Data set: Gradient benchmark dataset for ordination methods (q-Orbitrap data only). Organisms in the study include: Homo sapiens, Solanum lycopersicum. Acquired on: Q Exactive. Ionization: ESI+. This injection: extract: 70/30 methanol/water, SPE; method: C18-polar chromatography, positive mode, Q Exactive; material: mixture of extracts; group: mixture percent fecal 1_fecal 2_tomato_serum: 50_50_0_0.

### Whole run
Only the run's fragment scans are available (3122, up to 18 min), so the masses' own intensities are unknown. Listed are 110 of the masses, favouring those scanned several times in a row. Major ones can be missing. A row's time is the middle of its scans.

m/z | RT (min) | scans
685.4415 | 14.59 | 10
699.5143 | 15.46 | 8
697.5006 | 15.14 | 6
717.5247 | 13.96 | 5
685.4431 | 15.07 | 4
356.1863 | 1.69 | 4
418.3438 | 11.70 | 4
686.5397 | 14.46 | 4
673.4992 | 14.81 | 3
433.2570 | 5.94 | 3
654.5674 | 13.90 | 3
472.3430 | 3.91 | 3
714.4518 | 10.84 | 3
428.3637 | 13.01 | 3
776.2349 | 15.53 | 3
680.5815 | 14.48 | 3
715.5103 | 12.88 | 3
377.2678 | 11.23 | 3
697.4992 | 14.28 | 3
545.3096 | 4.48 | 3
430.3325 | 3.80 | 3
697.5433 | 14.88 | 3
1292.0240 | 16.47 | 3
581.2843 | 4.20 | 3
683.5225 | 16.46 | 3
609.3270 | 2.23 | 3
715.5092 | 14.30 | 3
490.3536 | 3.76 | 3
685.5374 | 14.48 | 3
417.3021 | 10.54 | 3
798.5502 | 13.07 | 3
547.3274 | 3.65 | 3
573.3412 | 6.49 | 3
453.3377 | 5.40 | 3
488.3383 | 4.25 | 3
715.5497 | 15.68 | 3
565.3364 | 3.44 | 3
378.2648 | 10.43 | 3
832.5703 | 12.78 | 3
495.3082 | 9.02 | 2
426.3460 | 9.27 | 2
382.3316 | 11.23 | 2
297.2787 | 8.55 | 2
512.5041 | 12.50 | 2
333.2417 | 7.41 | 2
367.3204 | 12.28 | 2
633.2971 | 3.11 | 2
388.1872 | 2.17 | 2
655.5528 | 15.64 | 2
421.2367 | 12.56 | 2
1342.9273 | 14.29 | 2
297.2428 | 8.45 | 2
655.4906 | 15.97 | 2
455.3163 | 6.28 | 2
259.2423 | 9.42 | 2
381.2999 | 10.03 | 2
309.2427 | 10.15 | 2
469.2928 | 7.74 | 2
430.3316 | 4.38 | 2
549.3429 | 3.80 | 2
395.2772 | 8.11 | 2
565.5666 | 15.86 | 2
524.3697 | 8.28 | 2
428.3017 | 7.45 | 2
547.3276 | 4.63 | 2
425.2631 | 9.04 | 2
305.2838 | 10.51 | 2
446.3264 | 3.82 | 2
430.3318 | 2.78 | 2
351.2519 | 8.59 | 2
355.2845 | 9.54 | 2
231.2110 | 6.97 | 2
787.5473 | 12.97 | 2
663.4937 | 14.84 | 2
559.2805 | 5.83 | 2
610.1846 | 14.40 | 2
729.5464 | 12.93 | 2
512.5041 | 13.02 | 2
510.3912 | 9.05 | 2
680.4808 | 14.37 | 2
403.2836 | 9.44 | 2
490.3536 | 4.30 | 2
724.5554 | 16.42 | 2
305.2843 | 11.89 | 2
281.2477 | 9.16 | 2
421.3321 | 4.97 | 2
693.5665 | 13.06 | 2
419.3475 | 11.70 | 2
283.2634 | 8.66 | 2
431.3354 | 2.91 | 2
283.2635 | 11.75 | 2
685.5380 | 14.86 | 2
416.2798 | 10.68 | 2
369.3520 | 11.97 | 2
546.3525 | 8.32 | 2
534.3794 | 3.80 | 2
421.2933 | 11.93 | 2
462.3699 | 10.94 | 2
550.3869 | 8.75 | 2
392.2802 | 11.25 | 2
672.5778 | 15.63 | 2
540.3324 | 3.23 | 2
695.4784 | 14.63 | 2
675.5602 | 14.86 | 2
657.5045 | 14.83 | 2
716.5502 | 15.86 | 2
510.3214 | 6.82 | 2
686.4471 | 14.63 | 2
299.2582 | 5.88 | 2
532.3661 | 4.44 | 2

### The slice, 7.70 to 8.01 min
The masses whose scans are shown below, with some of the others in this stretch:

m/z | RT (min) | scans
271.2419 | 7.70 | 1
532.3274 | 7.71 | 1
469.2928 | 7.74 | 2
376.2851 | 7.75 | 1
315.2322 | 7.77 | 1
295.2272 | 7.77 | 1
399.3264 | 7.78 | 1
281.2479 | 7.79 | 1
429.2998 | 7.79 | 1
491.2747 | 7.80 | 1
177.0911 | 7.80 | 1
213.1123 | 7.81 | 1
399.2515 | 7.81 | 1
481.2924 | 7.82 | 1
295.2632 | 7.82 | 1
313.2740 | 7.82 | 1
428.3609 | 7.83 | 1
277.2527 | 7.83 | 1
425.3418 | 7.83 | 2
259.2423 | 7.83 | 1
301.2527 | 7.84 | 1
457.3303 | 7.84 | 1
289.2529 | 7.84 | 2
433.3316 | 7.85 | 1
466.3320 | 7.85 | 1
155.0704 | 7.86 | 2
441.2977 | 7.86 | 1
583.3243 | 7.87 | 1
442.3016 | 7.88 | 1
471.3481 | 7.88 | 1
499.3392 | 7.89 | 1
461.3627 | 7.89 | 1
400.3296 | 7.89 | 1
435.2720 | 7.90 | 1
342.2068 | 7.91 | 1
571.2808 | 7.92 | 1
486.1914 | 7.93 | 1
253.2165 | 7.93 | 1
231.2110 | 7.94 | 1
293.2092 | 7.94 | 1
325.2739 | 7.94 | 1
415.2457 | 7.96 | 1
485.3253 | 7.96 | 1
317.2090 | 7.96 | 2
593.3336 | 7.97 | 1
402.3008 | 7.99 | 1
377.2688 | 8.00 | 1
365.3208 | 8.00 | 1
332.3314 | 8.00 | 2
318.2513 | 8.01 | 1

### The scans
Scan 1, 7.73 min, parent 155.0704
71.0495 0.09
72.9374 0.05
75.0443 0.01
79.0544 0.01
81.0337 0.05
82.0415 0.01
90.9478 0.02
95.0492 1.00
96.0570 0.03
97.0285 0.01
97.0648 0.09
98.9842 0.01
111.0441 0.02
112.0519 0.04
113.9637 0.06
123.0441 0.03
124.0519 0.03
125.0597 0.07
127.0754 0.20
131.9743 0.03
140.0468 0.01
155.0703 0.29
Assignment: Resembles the [M+H]+ spectrum of 3,4-Dimethoxy-5-hydroxybenzaldehyde (COc1cc(C=O)cc(O)c1OC, m/z 183.0652); the precursor differs by -CO. Ion C8H11O3+, neutral C8H10O3. The scaffold is a hypothesis.
Fragment ions:
  155.0703 C8H11O3+ (precursor)
  127.0754 C7H11O2+ (loss of CO)
  123.0441 C7H7O2+ (loss of CH4O)
  97.0285 C5H5O2+ (loss of C3H6O)
  95.0492 C6H7O+ (loss of C2H4O2)

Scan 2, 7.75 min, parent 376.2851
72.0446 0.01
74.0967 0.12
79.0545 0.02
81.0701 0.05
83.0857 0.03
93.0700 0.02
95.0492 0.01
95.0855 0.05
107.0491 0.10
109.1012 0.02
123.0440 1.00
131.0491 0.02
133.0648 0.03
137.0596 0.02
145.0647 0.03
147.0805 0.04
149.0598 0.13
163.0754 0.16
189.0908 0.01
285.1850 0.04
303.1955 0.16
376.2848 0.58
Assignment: Composition C23H38NO3+; not identified further. Class: Phenols.
Fragment ions:
  376.2848 C23H38NO3+ (precursor)
  303.1955 C19H27O3+ (loss of C4H11N)
  163.0754 C10H11O2+
  149.0598 C9H9O2+
  123.0440 C7H7O2+
  107.0491 C7H7O+
  95.0855 C7H11+
  81.0701 C6H9+
  74.0967 C4H12N+

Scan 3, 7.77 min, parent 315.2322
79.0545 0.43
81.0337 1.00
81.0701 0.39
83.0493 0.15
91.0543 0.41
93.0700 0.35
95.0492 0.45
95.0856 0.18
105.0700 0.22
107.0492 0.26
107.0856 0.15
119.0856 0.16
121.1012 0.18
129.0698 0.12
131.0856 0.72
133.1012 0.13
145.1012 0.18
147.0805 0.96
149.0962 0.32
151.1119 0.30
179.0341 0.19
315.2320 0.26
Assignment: Composition C21H31O2+; not identified further.
Fragment ions:
  315.2320 C21H31O2+ (precursor)
  151.1119 C10H15O+
  149.0962 C10H13O+
  147.0805 C10H11O+
  145.1012 C11H13+
  133.1012 C10H13+
  131.0856 C10H11+
  129.0698 C10H9+
  119.0856 C9H11+
  107.0856 C8H11+
  107.0492 C7H7O+
  105.0700 C8H9+
  95.0856 C7H11+
  95.0492 C6H7O+
  93.0700 C7H9+
  91.0543 C7H7+
  83.0493 C5H7O+
  81.0701 C6H9+
  81.0337 C5H5O+
  79.0545 C6H7+

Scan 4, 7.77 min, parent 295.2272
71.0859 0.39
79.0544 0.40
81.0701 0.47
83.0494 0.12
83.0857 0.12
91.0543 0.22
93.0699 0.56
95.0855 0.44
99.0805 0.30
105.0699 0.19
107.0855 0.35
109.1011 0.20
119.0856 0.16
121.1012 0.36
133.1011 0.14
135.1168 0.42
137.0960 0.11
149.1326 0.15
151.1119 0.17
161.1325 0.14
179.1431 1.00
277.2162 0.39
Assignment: Composition C18H31O3+; not identified further.
Fragment ions:
  277.2162 C18H29O2+ (loss of H2O)
  179.1431 C12H19O+
  161.1325 C12H17+
  151.1119 C10H15O+
  149.1326 C11H17+
  137.0960 C9H13O+
  133.1011 C10H13+
  119.0856 C9H11+
  109.1011 C8H13+
  107.0855 C8H11+
  105.0699 C8H9+
  99.0805 C6H11O+
  95.0855 C7H11+
  93.0699 C7H9+
  91.0543 C7H7+
  83.0857 C6H11+
  83.0494 C5H7O+
  81.0701 C6H9+
  79.0544 C6H7+
  71.0859 C5H11+

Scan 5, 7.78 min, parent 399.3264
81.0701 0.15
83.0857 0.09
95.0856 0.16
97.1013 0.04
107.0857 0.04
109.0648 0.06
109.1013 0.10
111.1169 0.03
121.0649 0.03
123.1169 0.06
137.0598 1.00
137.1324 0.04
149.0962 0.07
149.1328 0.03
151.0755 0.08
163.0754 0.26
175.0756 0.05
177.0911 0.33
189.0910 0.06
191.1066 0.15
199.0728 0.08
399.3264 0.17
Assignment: Composition C27H43O2+; not identified further. Class: Prenol lipids.
Fragment ions:
  399.3264 C27H43O2+ (precursor)
  191.1066 C12H15O2+
  189.0910 C12H13O2+
  177.0911 C11H13O2+
  175.0756 C11H11O2+
  163.0754 C10H11O2+
  151.0755 C9H11O2+
  149.0962 C10H13O+
  137.0598 C8H9O2+
  123.1169 C9H15+
  109.1013 C8H13+
  109.0648 C7H9O+
  97.1013 C7H13+
  95.0856 C7H11+
  83.0857 C6H11+
  81.0701 C6H9+

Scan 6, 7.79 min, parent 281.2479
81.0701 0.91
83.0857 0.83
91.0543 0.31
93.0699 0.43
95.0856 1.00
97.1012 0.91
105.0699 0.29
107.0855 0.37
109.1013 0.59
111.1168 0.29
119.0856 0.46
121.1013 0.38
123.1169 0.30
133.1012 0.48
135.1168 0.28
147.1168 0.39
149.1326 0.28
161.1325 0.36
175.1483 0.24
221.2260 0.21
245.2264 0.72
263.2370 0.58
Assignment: Composition C18H33O2+; not identified further. Class: Fatty Acyls.
Fragment ions:
  263.2370 C18H31O+ (loss of H2O)
  245.2264 C18H29+ (loss of 2 H2O)
  221.2260 C16H29+ (loss of C2H4O2)
  149.1326 C11H17+
  147.1168 C11H15+
  133.1012 C10H13+
  123.1169 C9H15+
  119.0856 C9H11+
  111.1168 C8H15+
  109.1013 C8H13+
  107.0855 C8H11+
  105.0699 C8H9+
  97.1012 C7H13+
  95.0856 C7H11+
  93.0699 C7H9+
  91.0543 C7H7+
  83.0857 C6H11+
  81.0701 C6H9+

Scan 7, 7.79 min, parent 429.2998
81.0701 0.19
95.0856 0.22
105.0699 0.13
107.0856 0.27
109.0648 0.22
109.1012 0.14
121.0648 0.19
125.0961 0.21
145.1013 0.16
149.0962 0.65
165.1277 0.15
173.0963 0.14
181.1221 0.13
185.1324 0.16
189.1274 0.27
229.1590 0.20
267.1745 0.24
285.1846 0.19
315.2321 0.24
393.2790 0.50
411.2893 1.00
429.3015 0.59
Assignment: Likely formula C27H40O4 ([M+H]+, ion C27H41O4+).
Fragment ions:
  429.3015 C27H41O4+ (precursor)
  411.2893 C27H39O3+ (loss of H2O)
  393.2790 C27H37O2+ (loss of 2 H2O)
  315.2321 C21H31O2+
  285.1846 C19H25O2+
  267.1745 C19H23O+
  229.1590 C16H21O+
  189.1274 C13H17O+
  185.1324 C14H17+
  181.1221 C11H17O2+
  173.0963 C12H13O+
  165.1277 C11H17O+
  149.0962 C10H13O+
  145.1013 C11H13+
  125.0961 C8H13O+
  121.0648 C8H9O+
  109.1012 C8H13+
  109.0648 C7H9O+
  107.0856 C8H11+
  105.0699 C8H9+
  95.0856 C7H11+
  81.0701 C6H9+

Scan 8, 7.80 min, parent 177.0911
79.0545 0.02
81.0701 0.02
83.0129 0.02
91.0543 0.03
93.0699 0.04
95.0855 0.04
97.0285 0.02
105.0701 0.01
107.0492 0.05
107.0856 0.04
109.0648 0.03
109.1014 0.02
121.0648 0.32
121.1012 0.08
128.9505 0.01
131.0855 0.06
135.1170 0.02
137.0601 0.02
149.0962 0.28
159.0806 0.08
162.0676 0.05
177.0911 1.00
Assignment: Composition C11H13O2+; not identified further. Possibly formed in the source.
Fragment ions:
  177.0911 C11H13O2+ (precursor)
  162.0676 C10H10O2+•
  159.0806 C11H11O+ (loss of H2O)
  149.0962 C10H13O+ (loss of CO)
  137.0601 C8H9O2+ (loss of C3H4)
  131.0855 C10H11+ (loss of CH2O2)
  121.0648 C8H9O+ (loss of C3H4O)
  109.0648 C7H9O+ (loss of C4H4O)
  107.0856 C8H11+ (loss of C3H2O2)
  107.0492 C7H7O+ (loss of C4H6O)
  105.0701 C8H9+ (loss of C3H4O2)
  97.0285 C5H5O2+ (loss of C6H8)
  95.0855 C7H11+ (loss of C4H2O2)
  93.0699 C7H9+ (loss of C4H4O2)
  91.0543 C7H7+ (loss of C4H6O2)
  83.0129 C4H3O2+ (loss of C7H10)
  81.0701 C6H9+ (loss of C5H4O2)
  79.0545 C6H7+ (loss of C5H6O2)

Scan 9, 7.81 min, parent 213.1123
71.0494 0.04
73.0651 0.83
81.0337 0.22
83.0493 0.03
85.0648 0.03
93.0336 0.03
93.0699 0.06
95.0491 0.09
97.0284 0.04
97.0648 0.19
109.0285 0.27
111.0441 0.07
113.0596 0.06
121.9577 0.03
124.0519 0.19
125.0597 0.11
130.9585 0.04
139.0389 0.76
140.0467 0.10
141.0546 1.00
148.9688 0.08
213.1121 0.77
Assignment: Likely formula C11H16O4 ([M+H]+, ion C11H17O4+).
Fragment ions:
  213.1121 C11H17O4+ (precursor)
  141.0546 C7H9O3+ (loss of C4H8O)
  139.0389 C7H7O3+ (loss of C4H10O)
  125.0597 C7H9O2+ (loss of C4H8O2)
  124.0519 C7H8O2+•
  113.0596 C6H9O2+
  111.0441 C6H7O2+
  109.0285 C6H5O2+
  97.0648 C6H9O+
  95.0491 C6H7O+
  93.0699 C7H9+
  81.0337 C5H5O+
  73.0651 C4H9O+
  71.0494 C4H7O+

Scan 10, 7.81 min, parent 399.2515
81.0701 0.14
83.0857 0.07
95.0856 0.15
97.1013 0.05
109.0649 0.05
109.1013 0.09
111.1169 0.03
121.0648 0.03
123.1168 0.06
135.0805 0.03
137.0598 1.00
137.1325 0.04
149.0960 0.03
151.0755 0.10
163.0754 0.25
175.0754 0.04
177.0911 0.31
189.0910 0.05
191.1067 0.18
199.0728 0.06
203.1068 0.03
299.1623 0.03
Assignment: [M+H]+ of C18H39O7P, probably Tri(butoxyethyl)phosphate, CCCCOCCOP(=O)(OCCOCCCC)OCCOCCCC. This scan alone may not settle the call.
Ranked candidates for C18H39O7P [M+H]+:
  Tri(butoxyethyl)phosphate, CCCCOCCOP(=O)(OCCOCCCC)OCCOCCCC: 0.70
  other: 0.30
Fragment ions:
  199.0728 C6H16O5P+
  191.1067 C12H15O2+
  189.0910 C12H13O2+
  177.0911 C11H13O2+
  175.0754 C11H11O2+
  163.0754 C10H11O2+
  151.0755 C9H11O2+
  137.0598 C8H9O2+
  123.1168 C9H15+
  109.1013 C8H13+
  109.0649 C7H9O+
  97.1013 C7H13+
  95.0856 C7H11+
  83.0857 C6H11+
  81.0701 C6H9+

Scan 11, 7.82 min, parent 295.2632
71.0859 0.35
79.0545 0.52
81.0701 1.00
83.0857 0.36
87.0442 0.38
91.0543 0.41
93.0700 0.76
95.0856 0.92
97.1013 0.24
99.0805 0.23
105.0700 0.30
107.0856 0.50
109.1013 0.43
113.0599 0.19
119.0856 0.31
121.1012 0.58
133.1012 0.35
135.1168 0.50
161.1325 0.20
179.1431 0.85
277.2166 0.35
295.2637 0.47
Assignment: Composition C19H35O2+; not identified further.
Fragment ions:
  295.2637 C19H35O2+ (precursor)
  179.1431 C12H19O+
  161.1325 C12H17+
  133.1012 C10H13+
  119.0856 C9H11+
  113.0599 C6H9O2+
  109.1013 C8H13+
  107.0856 C8H11+
  105.0700 C8H9+
  99.0805 C6H11O+
  97.1013 C7H13+
  95.0856 C7H11+
  93.0700 C7H9+
  91.0543 C7H7+
  87.0442 C4H7O2+
  83.0857 C6H11+
  81.0701 C6H9+
  79.0545 C6H7+
  71.0859 C5H11+

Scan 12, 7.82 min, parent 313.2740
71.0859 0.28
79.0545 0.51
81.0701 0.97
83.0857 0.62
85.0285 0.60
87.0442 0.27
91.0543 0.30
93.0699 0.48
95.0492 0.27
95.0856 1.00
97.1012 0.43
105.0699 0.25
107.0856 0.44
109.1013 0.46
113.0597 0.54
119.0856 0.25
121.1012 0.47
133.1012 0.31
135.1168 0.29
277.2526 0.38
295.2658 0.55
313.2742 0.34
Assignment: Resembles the [M+H-H2O]+ spectrum of FA 18:1;O2 (m/z 297.2424); the precursor differs by +CH4. Ion formula C19H37O3+. The scaffold is a hypothesis.
Fragment ions:
  313.2742 C19H37O3+ (precursor)
  277.2526 C19H33O+ (loss of 2 H2O)
  133.1012 C10H13+
  119.0856 C9H11+
  109.1013 C8H13+
  107.0856 C8H11+
  105.0699 C8H9+
  97.1012 C7H13+
  95.0856 C7H11+
  93.0699 C7H9+
  91.0543 C7H7+
  83.0857 C6H11+
  81.0701 C6H9+
  79.0545 C6H7+
  71.0859 C5H11+

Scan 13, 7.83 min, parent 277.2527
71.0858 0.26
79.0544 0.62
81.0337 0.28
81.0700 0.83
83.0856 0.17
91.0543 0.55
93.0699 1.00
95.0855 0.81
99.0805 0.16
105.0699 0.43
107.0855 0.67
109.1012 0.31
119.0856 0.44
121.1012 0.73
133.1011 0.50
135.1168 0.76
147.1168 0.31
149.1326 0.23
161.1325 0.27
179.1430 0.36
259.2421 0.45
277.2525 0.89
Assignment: Composition C19H33O+; not identified further.
Fragment ions:
  277.2525 C19H33O+ (precursor)
  259.2421 C19H31+ (loss of H2O)
  179.1430 C12H19O+ (loss of C7H14)
  161.1325 C12H17+
  149.1326 C11H17+
  147.1168 C11H15+
  133.1011 C10H13+
  119.0856 C9H11+
  109.1012 C8H13+
  107.0855 C8H11+
  105.0699 C8H9+
  99.0805 C6H11O+
  95.0855 C7H11+
  93.0699 C7H9+
  91.0543 C7H7+
  83.0856 C6H11+
  81.0700 C6H9+
  81.0337 C5H5O+
  79.0544 C6H7+
  71.0858 C5H11+

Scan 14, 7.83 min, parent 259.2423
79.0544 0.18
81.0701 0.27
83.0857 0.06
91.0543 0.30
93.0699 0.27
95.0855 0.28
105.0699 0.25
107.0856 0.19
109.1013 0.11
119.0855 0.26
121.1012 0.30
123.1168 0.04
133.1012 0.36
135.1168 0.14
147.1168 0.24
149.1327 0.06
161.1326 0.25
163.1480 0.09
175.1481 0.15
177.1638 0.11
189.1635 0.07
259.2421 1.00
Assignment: Composition C19H31+; not identified further.
Fragment ions:
  259.2421 C19H31+ (precursor)
  189.1635 C14H21+ (loss of C5H10)
  177.1638 C13H21+ (loss of C6H10)
  175.1481 C13H19+ (loss of C6H12)
  163.1480 C12H19+ (loss of C7H12)
  161.1326 C12H17+ (loss of C7H14)
  149.1327 C11H17+
  147.1168 C11H15+
  133.1012 C10H13+
  123.1168 C9H15+
  119.0855 C9H11+
  109.1013 C8H13+
  107.0856 C8H11+
  105.0699 C8H9+
  95.0855 C7H11+
  93.0699 C7H9+
  91.0543 C7H7+
  83.0857 C6H11+
  81.0701 C6H9+
  79.0544 C6H7+

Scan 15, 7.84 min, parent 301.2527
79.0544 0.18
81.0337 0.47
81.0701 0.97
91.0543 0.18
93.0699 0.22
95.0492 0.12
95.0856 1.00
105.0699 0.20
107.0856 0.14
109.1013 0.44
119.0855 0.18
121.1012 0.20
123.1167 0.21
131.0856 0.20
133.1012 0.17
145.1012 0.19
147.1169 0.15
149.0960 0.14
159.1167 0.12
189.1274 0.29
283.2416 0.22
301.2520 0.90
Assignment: Composition C21H33O+; not identified further.
Fragment ions:
  301.2520 C21H33O+ (precursor)
  283.2416 C21H31+ (loss of H2O)
  189.1274 C13H17O+
  159.1167 C12H15+
  149.0960 C10H13O+
  147.1169 C11H15+
  145.1012 C11H13+
  133.1012 C10H13+
  131.0856 C10H11+
  123.1167 C9H15+
  119.0855 C9H11+
  109.1013 C8H13+
  107.0856 C8H11+
  105.0699 C8H9+
  95.0856 C7H11+
  95.0492 C6H7O+
  93.0699 C7H9+
  91.0543 C7H7+
  81.0701 C6H9+
  81.0337 C5H5O+
  79.0544 C6H7+

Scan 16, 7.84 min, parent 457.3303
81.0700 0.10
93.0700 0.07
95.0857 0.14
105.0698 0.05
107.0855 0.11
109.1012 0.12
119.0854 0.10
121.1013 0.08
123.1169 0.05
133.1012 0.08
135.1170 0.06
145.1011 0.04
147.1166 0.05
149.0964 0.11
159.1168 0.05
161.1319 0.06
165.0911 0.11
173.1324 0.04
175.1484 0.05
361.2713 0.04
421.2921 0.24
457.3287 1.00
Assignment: Low-mass fragments fit 173.1324 C13H17+, 159.1168 C12H15+, 149.0964 C10H13O+, 147.1166 C11H15+, 145.1011 C11H13+, 133.1012 C10H13+, 123.1169 C9H15+, 119.0854 C9H11+, 109.1012 C8H13+, 107.0855 C8H11+, 105.0698 C8H9+, 95.0857 C7H11+, 93.0700 C7H9+, 81.0700 C6H9+. No formula scored well. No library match.

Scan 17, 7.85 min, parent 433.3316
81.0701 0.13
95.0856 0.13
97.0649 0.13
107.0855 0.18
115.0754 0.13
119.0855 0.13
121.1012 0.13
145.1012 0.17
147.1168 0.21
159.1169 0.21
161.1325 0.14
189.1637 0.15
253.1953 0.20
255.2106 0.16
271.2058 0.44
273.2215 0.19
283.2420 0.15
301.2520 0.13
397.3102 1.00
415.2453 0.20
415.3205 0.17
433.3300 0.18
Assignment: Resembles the [M+H]+ spectrum of Hecogenin (CC1CCC2(OC1)OC1CC3C4CCC5CC(O)CCC5(C)C4CC(=O)C3(C)C1C2C, m/z 431.3156); the precursor differs by +H2. That gives C27H44O4 ([M+H]+). The formula is firmer than the structure.
Fragment ions:
  433.3300 C27H45O4+ (precursor)
  415.3205 C27H43O3+ (loss of H2O)
  397.3102 C27H41O2+ (loss of 2 H2O)
  301.2520 C21H33O+
  283.2420 C21H31+
  271.2058 C19H27O+
  189.1637 C14H21+
  161.1325 C12H17+
  159.1169 C12H15+
  147.1168 C11H15+
  145.1012 C11H13+
  119.0855 C9H11+
  107.0855 C8H11+
  97.0649 C6H9O+
  95.0856 C7H11+
  81.0701 C6H9+

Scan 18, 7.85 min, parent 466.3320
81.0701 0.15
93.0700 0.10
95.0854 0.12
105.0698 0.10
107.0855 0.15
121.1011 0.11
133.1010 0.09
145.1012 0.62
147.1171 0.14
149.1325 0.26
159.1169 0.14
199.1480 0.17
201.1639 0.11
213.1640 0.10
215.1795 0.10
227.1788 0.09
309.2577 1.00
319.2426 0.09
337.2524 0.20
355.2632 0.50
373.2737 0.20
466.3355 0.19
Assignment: Composition C30H44NO3+; not identified further.
Fragment ions:
  466.3355 C30H44NO3+ (precursor)
  373.2737 C24H37O3+ (loss of C6H7N)
  355.2632 C24H35O2+
  337.2524 C24H33O+
  319.2426 C24H31+
  309.2577 C23H33+
  227.1788 C17H23+
  215.1795 C16H23+
  213.1640 C16H21+
  201.1639 C15H21+
  199.1480 C15H19+
  159.1169 C12H15+
  149.1325 C11H17+
  147.1171 C11H15+
  145.1012 C11H13+
  133.1010 C10H13+
  107.0855 C8H11+
  105.0698 C8H9+
  95.0854 C7H11+
  93.0700 C7H9+
  81.0701 C6H9+

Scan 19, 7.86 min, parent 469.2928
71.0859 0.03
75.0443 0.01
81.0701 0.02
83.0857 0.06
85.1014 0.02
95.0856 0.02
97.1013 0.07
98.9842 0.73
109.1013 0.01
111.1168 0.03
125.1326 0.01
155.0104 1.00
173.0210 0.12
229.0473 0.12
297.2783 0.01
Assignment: Lipid LPG O-16:1 (C22H45O8P, [M+H]+); chains and positions are not fixed.
Fragment ions:
  229.0473 C6H14O7P+
  173.0210 C3H10O6P+
  155.0104 C3H8O5P+
  98.9842 H4O4P+
  97.1013 C7H13+
  83.0857 C6H11+

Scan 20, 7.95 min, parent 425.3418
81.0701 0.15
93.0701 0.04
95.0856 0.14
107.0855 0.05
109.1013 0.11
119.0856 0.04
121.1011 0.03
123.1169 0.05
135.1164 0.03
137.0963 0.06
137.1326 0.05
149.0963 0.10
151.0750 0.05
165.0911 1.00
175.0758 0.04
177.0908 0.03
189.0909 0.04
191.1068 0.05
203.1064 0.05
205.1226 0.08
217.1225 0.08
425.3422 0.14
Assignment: Likely formula C29H44O2 ([M+H]+, ion C29H45O2+). Class: Prenol lipids.
Ranked candidates for C29H44O2 [M+H]+:
  alpha-Tocotrienol, CC(C)=CCCC(C)=CCCC(C)=CCCC1(C)CCc2c(C)c(O)c(C)c(C)c2O1: 0.55
  C=CC(=C(C)CCC=C(C)CCCC(C)C)C1(C)CCc2c(C)c(O)c(C)c(C)c2O1: 0.03
  other: 0.42
Fragment ions:
  425.3422 C29H45O2+ (precursor)
  217.1225 C14H17O2+
  205.1226 C13H17O2+
  203.1064 C13H15O2+
  191.1068 C12H15O2+
  189.0909 C12H13O2+
  165.0911 C10H13O2+
  151.0750 C9H11O2+
  149.0963 C10H13O+
  137.1326 C10H17+
  137.0963 C9H13O+
  123.1169 C9H15+
  119.0856 C9H11+
  109.1013 C8H13+
  107.0855 C8H11+
  95.0856 C7H11+
  93.0701 C7H9+
  81.0701 C6H9+

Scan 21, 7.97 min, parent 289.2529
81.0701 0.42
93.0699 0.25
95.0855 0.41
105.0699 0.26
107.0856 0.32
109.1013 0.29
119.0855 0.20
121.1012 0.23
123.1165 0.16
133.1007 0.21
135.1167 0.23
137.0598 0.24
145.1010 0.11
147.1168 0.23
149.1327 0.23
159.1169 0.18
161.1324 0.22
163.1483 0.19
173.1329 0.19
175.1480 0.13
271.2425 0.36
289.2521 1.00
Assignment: Composition C20H33O+; not identified further. Class: Fatty Acyls.
Fragment ions:
  289.2521 C20H33O+ (precursor)
  271.2425 C20H31+ (loss of H2O)
  175.1480 C13H19+
  173.1329 C13H17+
  163.1483 C12H19+
  161.1324 C12H17+
  159.1169 C12H15+
  149.1327 C11H17+
  147.1168 C11H15+
  145.1010 C11H13+
  133.1007 C10H13+
  123.1165 C9H15+
  119.0855 C9H11+
  109.1013 C8H13+
  107.0856 C8H11+
  105.0699 C8H9+
  95.0855 C7H11+
  93.0699 C7H9+
  81.0701 C6H9+

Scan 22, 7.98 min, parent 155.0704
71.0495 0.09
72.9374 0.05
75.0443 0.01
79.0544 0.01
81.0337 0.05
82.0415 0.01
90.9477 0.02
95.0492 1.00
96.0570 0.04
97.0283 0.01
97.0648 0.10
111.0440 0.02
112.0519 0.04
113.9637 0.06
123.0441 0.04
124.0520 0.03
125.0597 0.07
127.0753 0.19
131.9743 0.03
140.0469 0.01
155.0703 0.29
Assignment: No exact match. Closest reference: 3,4-Dimethoxy-5-hydroxybenzaldehyde, COc1cc(C=O)cc(O)c1OC ([M+H]+ 183.0652), shifted by -27.9949 (-CO). Ion C8H11O3+, neutral C8H10O3. Treat the relationship as a lead only.
Fragment ions:
  155.0703 C8H11O3+ (precursor)
  127.0753 C7H11O2+ (loss of CO)
  123.0441 C7H7O2+ (loss of CH4O)
  97.0283 C5H5O2+ (loss of C3H6O)
  95.0492 C6H7O+ (loss of C2H4O2)

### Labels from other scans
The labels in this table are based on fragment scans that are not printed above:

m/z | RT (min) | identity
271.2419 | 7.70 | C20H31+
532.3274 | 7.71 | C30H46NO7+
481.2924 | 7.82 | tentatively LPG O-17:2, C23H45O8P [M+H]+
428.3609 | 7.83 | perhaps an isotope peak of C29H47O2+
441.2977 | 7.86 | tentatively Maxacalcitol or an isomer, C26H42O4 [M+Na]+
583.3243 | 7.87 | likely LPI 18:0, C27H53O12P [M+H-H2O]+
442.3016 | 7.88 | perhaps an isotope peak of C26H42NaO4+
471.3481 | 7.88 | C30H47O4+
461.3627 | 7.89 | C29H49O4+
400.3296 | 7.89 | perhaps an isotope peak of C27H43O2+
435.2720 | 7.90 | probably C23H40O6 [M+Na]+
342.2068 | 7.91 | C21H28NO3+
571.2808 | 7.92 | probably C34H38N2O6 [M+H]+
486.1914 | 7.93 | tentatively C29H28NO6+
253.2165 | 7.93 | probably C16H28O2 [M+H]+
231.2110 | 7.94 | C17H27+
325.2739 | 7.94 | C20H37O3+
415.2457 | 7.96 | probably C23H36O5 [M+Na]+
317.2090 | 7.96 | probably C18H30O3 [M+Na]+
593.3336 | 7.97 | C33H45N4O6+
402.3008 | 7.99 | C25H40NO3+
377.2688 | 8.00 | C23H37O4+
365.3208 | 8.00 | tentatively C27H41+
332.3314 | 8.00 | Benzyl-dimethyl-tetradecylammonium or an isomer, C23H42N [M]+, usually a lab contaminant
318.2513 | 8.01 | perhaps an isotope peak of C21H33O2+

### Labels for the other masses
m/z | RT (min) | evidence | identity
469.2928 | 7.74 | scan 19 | LPG O-16:1, C22H45O8P [M+H]+
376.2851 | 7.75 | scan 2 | C23H38NO3+
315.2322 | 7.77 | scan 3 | C21H31O2+
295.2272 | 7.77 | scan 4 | C18H31O3+
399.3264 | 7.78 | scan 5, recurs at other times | C27H43O2+ (perhaps background, or a peak's tail)
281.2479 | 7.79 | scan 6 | C18H33O2+
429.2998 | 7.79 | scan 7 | probably C27H40O4 [M+H]+
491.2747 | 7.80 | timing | probably [M+Na]+ of the molecule that gives 469.2928 (LPG O-16:1)
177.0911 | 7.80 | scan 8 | C11H13O2+
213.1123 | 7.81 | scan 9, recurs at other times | probably C11H16O4 [M+H]+ (perhaps background, or a peak's tail)
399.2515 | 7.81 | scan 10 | likely Tri(butoxyethyl)phosphate, C18H39O7P [M+H]+, usually a lab contaminant
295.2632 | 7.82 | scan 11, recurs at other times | C19H35O2+ (perhaps background, or a peak's tail)
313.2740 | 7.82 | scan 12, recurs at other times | C19H37O3+ (perhaps background, or a peak's tail)
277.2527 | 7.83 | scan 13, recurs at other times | C19H33O+ (perhaps background, or a peak's tail)
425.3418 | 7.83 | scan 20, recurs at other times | probably C29H44O2 [M+H]+ (perhaps background, or a peak's tail)
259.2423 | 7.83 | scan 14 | C19H31+
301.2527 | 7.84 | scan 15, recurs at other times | C21H33O+ (perhaps background, or a peak's tail)
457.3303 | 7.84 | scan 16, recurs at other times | unknown (perhaps background, or a peak's tail)
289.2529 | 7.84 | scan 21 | C20H33O+
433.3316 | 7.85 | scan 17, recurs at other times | probably C27H44O4 [M+H]+ (perhaps background, or a peak's tail)
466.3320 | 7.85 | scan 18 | C30H44NO3+
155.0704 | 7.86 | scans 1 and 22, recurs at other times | probably C8H10O3 [M+H]+ (perhaps background, or a peak's tail)
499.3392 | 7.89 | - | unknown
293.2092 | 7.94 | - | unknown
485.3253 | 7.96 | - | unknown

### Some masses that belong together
- At 7.74 min, 2 masses probably come from one molecule, LPG O-16:1 (C22H45O8P): 469.2928 [M+H]+ and 491.2747 [M+Na]+.